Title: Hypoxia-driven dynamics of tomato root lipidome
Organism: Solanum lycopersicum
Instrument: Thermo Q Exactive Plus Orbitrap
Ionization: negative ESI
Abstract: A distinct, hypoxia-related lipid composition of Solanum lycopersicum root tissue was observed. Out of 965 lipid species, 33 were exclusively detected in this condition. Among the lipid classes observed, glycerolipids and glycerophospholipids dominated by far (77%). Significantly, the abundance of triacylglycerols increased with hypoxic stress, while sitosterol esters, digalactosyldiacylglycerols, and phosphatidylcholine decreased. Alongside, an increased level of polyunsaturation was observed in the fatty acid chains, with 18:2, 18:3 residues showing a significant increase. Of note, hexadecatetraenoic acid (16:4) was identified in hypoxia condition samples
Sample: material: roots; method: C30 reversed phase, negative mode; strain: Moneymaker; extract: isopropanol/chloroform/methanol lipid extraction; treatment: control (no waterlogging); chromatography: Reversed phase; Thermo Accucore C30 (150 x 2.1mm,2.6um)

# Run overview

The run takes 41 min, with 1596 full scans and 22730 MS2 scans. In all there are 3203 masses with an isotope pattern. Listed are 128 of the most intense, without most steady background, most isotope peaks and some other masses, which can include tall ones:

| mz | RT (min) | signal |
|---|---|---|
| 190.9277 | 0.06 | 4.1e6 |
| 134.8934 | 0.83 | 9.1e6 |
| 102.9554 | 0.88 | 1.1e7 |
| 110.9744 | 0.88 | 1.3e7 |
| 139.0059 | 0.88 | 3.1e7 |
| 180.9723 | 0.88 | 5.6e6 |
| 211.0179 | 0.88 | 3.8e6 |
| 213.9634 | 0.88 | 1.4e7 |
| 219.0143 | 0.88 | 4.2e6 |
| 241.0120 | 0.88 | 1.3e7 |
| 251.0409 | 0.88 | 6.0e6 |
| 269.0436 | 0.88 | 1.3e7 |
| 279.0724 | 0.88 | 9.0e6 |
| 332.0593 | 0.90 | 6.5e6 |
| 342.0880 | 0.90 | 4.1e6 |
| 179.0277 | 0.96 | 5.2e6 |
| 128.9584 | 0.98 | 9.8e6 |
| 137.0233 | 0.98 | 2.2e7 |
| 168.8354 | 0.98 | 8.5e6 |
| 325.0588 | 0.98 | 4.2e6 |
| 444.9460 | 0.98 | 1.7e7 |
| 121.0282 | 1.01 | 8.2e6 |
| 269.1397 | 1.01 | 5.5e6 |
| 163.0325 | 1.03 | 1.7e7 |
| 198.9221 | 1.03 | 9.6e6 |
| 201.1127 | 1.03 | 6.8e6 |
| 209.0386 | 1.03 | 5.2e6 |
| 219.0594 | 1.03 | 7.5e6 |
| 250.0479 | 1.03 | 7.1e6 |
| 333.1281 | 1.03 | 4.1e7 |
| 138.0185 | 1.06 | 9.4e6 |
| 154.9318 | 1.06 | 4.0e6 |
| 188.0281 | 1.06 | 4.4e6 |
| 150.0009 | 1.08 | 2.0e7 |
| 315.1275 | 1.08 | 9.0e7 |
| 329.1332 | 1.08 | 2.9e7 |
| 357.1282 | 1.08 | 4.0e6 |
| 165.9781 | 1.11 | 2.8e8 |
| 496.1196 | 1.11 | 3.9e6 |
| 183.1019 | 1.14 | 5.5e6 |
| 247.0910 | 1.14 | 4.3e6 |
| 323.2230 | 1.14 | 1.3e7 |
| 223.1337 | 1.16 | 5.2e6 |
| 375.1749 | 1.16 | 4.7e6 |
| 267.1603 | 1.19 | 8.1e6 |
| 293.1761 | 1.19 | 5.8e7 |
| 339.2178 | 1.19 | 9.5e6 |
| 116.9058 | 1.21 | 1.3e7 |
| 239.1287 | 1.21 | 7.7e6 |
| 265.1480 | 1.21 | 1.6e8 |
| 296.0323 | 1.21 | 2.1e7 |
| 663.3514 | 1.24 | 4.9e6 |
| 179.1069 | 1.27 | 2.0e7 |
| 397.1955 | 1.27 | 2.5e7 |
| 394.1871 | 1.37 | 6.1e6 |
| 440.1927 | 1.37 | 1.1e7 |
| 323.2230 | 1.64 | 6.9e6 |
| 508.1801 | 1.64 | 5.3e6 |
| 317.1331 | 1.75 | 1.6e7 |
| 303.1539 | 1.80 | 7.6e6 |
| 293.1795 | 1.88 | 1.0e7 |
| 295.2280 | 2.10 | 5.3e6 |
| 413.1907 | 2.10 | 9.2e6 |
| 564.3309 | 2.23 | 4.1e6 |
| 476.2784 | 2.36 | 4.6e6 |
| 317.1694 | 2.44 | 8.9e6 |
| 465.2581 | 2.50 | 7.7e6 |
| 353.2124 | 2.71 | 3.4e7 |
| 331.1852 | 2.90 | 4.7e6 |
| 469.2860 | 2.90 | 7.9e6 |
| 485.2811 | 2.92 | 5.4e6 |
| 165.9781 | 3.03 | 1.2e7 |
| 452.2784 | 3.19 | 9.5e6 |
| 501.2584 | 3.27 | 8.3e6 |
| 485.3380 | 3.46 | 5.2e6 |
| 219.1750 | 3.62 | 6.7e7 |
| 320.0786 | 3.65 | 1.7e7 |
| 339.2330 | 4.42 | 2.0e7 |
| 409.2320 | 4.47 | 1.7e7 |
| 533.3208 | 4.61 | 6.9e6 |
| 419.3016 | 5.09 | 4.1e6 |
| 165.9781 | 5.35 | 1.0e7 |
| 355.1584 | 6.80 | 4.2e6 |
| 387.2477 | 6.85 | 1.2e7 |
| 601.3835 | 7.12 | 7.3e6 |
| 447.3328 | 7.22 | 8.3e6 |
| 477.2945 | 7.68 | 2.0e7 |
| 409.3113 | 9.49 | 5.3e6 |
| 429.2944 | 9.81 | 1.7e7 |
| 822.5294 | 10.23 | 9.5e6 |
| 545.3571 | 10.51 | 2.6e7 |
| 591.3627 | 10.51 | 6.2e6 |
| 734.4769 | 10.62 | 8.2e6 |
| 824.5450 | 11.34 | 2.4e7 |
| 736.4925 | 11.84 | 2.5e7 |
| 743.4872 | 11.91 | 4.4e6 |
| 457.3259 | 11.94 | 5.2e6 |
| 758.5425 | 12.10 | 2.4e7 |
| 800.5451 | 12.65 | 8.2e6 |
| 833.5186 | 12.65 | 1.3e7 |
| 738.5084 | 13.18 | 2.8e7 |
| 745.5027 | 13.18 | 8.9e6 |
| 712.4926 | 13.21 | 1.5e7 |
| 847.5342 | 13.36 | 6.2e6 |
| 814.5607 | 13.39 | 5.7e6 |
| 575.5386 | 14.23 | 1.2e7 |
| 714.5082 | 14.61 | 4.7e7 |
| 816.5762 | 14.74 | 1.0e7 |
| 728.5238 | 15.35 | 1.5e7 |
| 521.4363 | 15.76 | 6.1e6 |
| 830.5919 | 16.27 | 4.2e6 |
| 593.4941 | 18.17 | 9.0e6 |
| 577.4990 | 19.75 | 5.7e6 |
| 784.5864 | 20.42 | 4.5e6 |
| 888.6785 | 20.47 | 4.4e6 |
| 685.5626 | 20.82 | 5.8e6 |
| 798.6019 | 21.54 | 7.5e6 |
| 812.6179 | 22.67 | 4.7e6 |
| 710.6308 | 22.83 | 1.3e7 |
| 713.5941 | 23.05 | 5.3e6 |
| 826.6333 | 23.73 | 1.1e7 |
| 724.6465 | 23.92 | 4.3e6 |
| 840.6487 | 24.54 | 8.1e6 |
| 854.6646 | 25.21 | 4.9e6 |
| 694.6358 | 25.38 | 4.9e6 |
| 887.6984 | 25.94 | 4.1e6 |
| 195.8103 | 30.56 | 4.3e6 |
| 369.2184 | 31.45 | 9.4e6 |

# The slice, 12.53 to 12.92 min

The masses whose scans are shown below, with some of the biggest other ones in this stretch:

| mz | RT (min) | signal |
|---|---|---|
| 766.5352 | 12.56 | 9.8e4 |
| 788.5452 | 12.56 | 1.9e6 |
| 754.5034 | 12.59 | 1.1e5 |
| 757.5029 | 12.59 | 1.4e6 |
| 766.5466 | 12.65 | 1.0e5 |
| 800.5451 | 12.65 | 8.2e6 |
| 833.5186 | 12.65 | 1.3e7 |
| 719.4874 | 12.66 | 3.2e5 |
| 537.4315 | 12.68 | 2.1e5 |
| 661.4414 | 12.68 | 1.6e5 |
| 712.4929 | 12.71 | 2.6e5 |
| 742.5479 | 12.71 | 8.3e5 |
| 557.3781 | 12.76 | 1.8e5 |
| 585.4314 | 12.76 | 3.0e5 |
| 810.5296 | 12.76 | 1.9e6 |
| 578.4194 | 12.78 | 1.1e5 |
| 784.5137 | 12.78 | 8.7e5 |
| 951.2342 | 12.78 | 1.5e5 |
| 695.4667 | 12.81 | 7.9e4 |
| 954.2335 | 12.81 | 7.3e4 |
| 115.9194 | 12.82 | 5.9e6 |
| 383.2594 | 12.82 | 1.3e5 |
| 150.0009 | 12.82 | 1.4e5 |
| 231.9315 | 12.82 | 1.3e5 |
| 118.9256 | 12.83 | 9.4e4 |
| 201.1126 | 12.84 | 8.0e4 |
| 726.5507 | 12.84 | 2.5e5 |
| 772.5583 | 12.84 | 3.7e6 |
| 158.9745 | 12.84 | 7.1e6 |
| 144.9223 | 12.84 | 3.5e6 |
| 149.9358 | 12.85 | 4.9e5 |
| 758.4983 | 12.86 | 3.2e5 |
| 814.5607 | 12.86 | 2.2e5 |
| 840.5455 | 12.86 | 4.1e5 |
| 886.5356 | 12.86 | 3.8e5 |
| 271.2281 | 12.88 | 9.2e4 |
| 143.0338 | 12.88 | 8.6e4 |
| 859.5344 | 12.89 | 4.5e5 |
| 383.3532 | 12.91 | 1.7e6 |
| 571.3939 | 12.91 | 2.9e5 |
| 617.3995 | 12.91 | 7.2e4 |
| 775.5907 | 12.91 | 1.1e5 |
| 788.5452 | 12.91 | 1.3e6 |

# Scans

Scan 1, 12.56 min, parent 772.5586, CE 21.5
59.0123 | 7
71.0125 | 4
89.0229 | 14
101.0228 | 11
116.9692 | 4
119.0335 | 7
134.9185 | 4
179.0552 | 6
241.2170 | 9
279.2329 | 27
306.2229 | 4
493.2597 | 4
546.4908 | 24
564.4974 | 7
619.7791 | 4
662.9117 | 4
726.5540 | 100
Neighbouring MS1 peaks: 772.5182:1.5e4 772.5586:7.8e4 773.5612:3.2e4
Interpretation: Composition C42H78NO11-; not identified further. Class: Sphingolipids.
Peak formulas, by exact mass: 726.5540 C41H76NO9- (loss of CH2O2); 306.2229 C22H28N-; 279.2329 C18H31O2-; 241.2170 C15H29O2-; 179.0552 C6H11O6-

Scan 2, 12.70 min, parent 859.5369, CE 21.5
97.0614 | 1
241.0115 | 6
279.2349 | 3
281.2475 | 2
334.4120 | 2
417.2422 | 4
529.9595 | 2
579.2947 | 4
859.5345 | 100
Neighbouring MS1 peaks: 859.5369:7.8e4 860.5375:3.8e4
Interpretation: C45H80O13P-; most likely C45H81O13P as [M-H]-. No structure assigned. Class: Glycerophospholipids.
Peak formulas, by exact mass: 859.5345 C45H80O13P- precursor; 579.2947 C27H48O11P-; 241.0115 C6H10O8P-

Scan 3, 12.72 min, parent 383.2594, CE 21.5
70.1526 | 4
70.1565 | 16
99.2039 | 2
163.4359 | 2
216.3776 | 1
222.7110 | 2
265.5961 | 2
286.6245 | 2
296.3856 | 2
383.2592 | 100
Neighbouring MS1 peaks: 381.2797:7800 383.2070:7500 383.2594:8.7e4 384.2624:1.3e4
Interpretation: Tentative composition C25H35O3-. A better scan would help confirm this.

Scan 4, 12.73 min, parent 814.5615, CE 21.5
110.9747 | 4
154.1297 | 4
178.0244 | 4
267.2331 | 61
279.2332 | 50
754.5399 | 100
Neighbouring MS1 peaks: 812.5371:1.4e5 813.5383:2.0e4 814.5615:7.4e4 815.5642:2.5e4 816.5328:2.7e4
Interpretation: [M+HCOO]- of PC 17:1_18:2, C43H80NO8P (rule-based lipid annotation).
Peak formulas, by exact mass: 754.5399 C42H77NO8P- (loss of C2H4O2); 279.2332 C18H31O2-; 267.2331 C17H31O2-

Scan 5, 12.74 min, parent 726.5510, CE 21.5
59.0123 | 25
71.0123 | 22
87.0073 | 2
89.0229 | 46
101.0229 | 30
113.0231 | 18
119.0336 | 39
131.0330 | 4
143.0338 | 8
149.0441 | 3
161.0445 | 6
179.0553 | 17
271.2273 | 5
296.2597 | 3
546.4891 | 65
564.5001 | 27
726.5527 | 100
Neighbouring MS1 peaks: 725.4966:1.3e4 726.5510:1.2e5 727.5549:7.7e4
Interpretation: Appears at about the same time as scan 1, and together they fit one molecule, C41H77NO9, as [M+HCOO]- there and [M-H]- here. So this ion is probably C41H76NO9-.

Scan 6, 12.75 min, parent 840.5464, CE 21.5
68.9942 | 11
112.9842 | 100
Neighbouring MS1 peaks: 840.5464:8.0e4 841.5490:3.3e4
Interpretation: Elutes with scan 1, and the two masses fit one molecule, C41H77NO9, as [M+HCOO]- there and [M+HCOO+HCOONa]- here. Going by this scan only: Tentative composition C43H77F3NO11-. This ion alone may not settle the call.

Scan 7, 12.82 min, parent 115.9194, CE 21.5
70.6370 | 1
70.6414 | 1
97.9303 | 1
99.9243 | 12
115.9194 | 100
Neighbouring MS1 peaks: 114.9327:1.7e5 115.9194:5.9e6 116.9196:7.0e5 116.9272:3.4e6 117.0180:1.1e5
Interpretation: Likely inorganic or metal-containing ion. A better scan would help confirm this.

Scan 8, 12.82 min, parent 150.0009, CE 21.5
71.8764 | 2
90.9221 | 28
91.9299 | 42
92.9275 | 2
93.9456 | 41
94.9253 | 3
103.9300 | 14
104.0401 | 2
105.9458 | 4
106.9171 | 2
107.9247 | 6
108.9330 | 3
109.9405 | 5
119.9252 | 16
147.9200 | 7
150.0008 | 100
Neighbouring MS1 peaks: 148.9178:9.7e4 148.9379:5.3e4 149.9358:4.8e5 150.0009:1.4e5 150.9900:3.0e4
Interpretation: Likely inorganic or metal-containing ion. The spectrum may be mixed.

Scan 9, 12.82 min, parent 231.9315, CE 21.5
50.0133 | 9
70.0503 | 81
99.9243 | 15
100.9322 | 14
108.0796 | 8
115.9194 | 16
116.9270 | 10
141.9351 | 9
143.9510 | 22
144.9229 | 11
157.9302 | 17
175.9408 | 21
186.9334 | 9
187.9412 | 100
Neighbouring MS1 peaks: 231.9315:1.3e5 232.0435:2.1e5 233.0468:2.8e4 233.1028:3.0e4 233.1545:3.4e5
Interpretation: Likely inorganic or metal-containing ion. The spectrum may be mixed.

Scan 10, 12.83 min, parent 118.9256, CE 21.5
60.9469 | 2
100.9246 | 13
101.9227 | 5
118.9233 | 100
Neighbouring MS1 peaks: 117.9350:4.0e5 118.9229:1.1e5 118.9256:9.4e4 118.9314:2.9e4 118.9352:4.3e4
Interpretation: Likely inorganic or metal-containing ion. A better scan would help confirm this. The spectrum may be mixed.

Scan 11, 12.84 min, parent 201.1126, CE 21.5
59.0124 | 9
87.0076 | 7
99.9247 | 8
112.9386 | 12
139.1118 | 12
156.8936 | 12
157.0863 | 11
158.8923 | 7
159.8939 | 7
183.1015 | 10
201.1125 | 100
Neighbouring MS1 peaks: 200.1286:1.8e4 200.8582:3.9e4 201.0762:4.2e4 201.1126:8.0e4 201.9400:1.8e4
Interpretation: C10H17O4-; most likely C10H18O4 as [M-H]-. No structure assigned. The spectrum may be mixed.

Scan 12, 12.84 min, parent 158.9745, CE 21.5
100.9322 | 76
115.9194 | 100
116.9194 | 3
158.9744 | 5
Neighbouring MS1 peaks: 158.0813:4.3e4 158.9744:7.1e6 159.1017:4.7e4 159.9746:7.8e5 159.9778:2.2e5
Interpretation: Likely inorganic or metal-containing ion.

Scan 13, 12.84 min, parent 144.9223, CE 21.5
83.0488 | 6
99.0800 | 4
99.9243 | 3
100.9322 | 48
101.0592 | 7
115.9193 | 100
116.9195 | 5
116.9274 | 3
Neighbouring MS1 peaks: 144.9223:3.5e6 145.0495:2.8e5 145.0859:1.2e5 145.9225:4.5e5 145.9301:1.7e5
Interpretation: Likely inorganic or metal-containing ion.

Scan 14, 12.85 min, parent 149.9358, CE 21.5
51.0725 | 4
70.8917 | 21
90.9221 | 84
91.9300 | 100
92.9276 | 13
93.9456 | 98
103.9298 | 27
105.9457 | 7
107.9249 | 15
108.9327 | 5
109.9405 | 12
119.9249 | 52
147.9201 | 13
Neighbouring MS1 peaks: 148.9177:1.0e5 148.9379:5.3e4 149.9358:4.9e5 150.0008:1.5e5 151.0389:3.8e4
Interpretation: Likely inorganic or metal-containing ion.

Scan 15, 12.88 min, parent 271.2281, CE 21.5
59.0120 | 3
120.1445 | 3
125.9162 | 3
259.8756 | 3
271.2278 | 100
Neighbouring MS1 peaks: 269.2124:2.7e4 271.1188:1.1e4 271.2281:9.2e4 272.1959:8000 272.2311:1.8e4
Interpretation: Tentative composition C16H31O3-.

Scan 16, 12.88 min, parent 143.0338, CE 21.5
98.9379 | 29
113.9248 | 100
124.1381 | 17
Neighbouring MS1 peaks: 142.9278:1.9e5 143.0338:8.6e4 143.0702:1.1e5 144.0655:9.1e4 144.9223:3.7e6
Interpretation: Likely inorganic or metal-containing ion. A better scan would help confirm this. The spectrum may be mixed.

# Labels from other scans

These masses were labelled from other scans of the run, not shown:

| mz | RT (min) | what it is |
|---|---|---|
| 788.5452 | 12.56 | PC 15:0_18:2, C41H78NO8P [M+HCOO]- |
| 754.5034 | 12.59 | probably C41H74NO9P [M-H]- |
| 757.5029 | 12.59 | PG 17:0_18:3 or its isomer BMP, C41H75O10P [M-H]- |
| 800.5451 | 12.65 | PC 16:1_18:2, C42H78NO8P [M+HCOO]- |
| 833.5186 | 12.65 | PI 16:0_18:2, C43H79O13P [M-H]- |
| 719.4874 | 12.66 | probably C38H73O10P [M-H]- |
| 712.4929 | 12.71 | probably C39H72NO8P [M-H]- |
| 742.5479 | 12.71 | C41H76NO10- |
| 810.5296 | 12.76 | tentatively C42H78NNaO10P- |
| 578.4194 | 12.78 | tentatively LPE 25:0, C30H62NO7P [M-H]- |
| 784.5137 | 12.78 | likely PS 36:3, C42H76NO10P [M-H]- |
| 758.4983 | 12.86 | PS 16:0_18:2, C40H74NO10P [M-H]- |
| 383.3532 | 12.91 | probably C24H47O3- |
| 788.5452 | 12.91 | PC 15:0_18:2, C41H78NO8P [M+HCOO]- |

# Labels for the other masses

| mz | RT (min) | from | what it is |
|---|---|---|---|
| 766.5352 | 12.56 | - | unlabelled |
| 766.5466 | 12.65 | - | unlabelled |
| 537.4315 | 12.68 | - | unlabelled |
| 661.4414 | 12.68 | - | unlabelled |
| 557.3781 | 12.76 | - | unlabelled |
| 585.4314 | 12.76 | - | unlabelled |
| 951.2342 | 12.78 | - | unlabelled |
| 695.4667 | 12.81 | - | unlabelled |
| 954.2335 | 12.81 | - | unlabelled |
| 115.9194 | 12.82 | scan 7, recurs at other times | probably an inorganic or metal-containing ion (perhaps background, or a peak's tail) |
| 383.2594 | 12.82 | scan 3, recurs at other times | tentatively C25H35O3- (perhaps background, or a peak's tail) |
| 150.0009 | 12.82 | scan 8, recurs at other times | probably an inorganic or metal-containing ion (perhaps background, or a peak's tail) |
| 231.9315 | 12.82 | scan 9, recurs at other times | probably an inorganic or metal-containing ion (perhaps background, or a peak's tail) |
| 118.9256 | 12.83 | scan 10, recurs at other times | probably an inorganic or metal-containing ion (perhaps background, or a peak's tail) |
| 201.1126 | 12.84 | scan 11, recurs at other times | probably C10H18O4 [M-H]- (the spectrum may be mixed) (perhaps background, or a peak's tail) |
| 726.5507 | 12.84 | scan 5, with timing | probably [M-H]- of the molecule that gives 772.5583 (C41H77NO9) |
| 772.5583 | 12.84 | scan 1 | C42H78NO11-, which with 726.5507 fits [M+HCOO]- of C41H77NO9 |
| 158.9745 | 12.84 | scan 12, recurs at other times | probably an inorganic or metal-containing ion (perhaps background, or a peak's tail) |
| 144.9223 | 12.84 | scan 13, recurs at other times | probably an inorganic or metal-containing ion (perhaps background, or a peak's tail) |
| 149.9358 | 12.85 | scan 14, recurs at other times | probably an inorganic or metal-containing ion (perhaps background, or a peak's tail) |
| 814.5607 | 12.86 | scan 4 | PC 17:1_18:2, C43H80NO8P [M+HCOO]- |
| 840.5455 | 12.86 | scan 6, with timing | tentatively C43H77F3NO11-, though it may just be [M+HCOO+HCOONa]- of the molecule that gives 772.5583 (C41H77NO9) |
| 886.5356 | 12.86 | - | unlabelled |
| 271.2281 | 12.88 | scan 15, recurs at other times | tentatively C16H31O3- (perhaps background, or a peak's tail) |
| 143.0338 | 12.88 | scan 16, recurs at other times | probably an inorganic or metal-containing ion (perhaps background, or a peak's tail) |
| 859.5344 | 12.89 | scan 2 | probably C45H81O13P [M-H]- |
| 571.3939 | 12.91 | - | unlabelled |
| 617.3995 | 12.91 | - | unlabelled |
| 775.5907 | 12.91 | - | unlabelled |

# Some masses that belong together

- At 12.84 min, 2 masses probably come from one molecule, C41H77NO9: 772.5583 [M+HCOO]- and 726.5507 [M-H]-.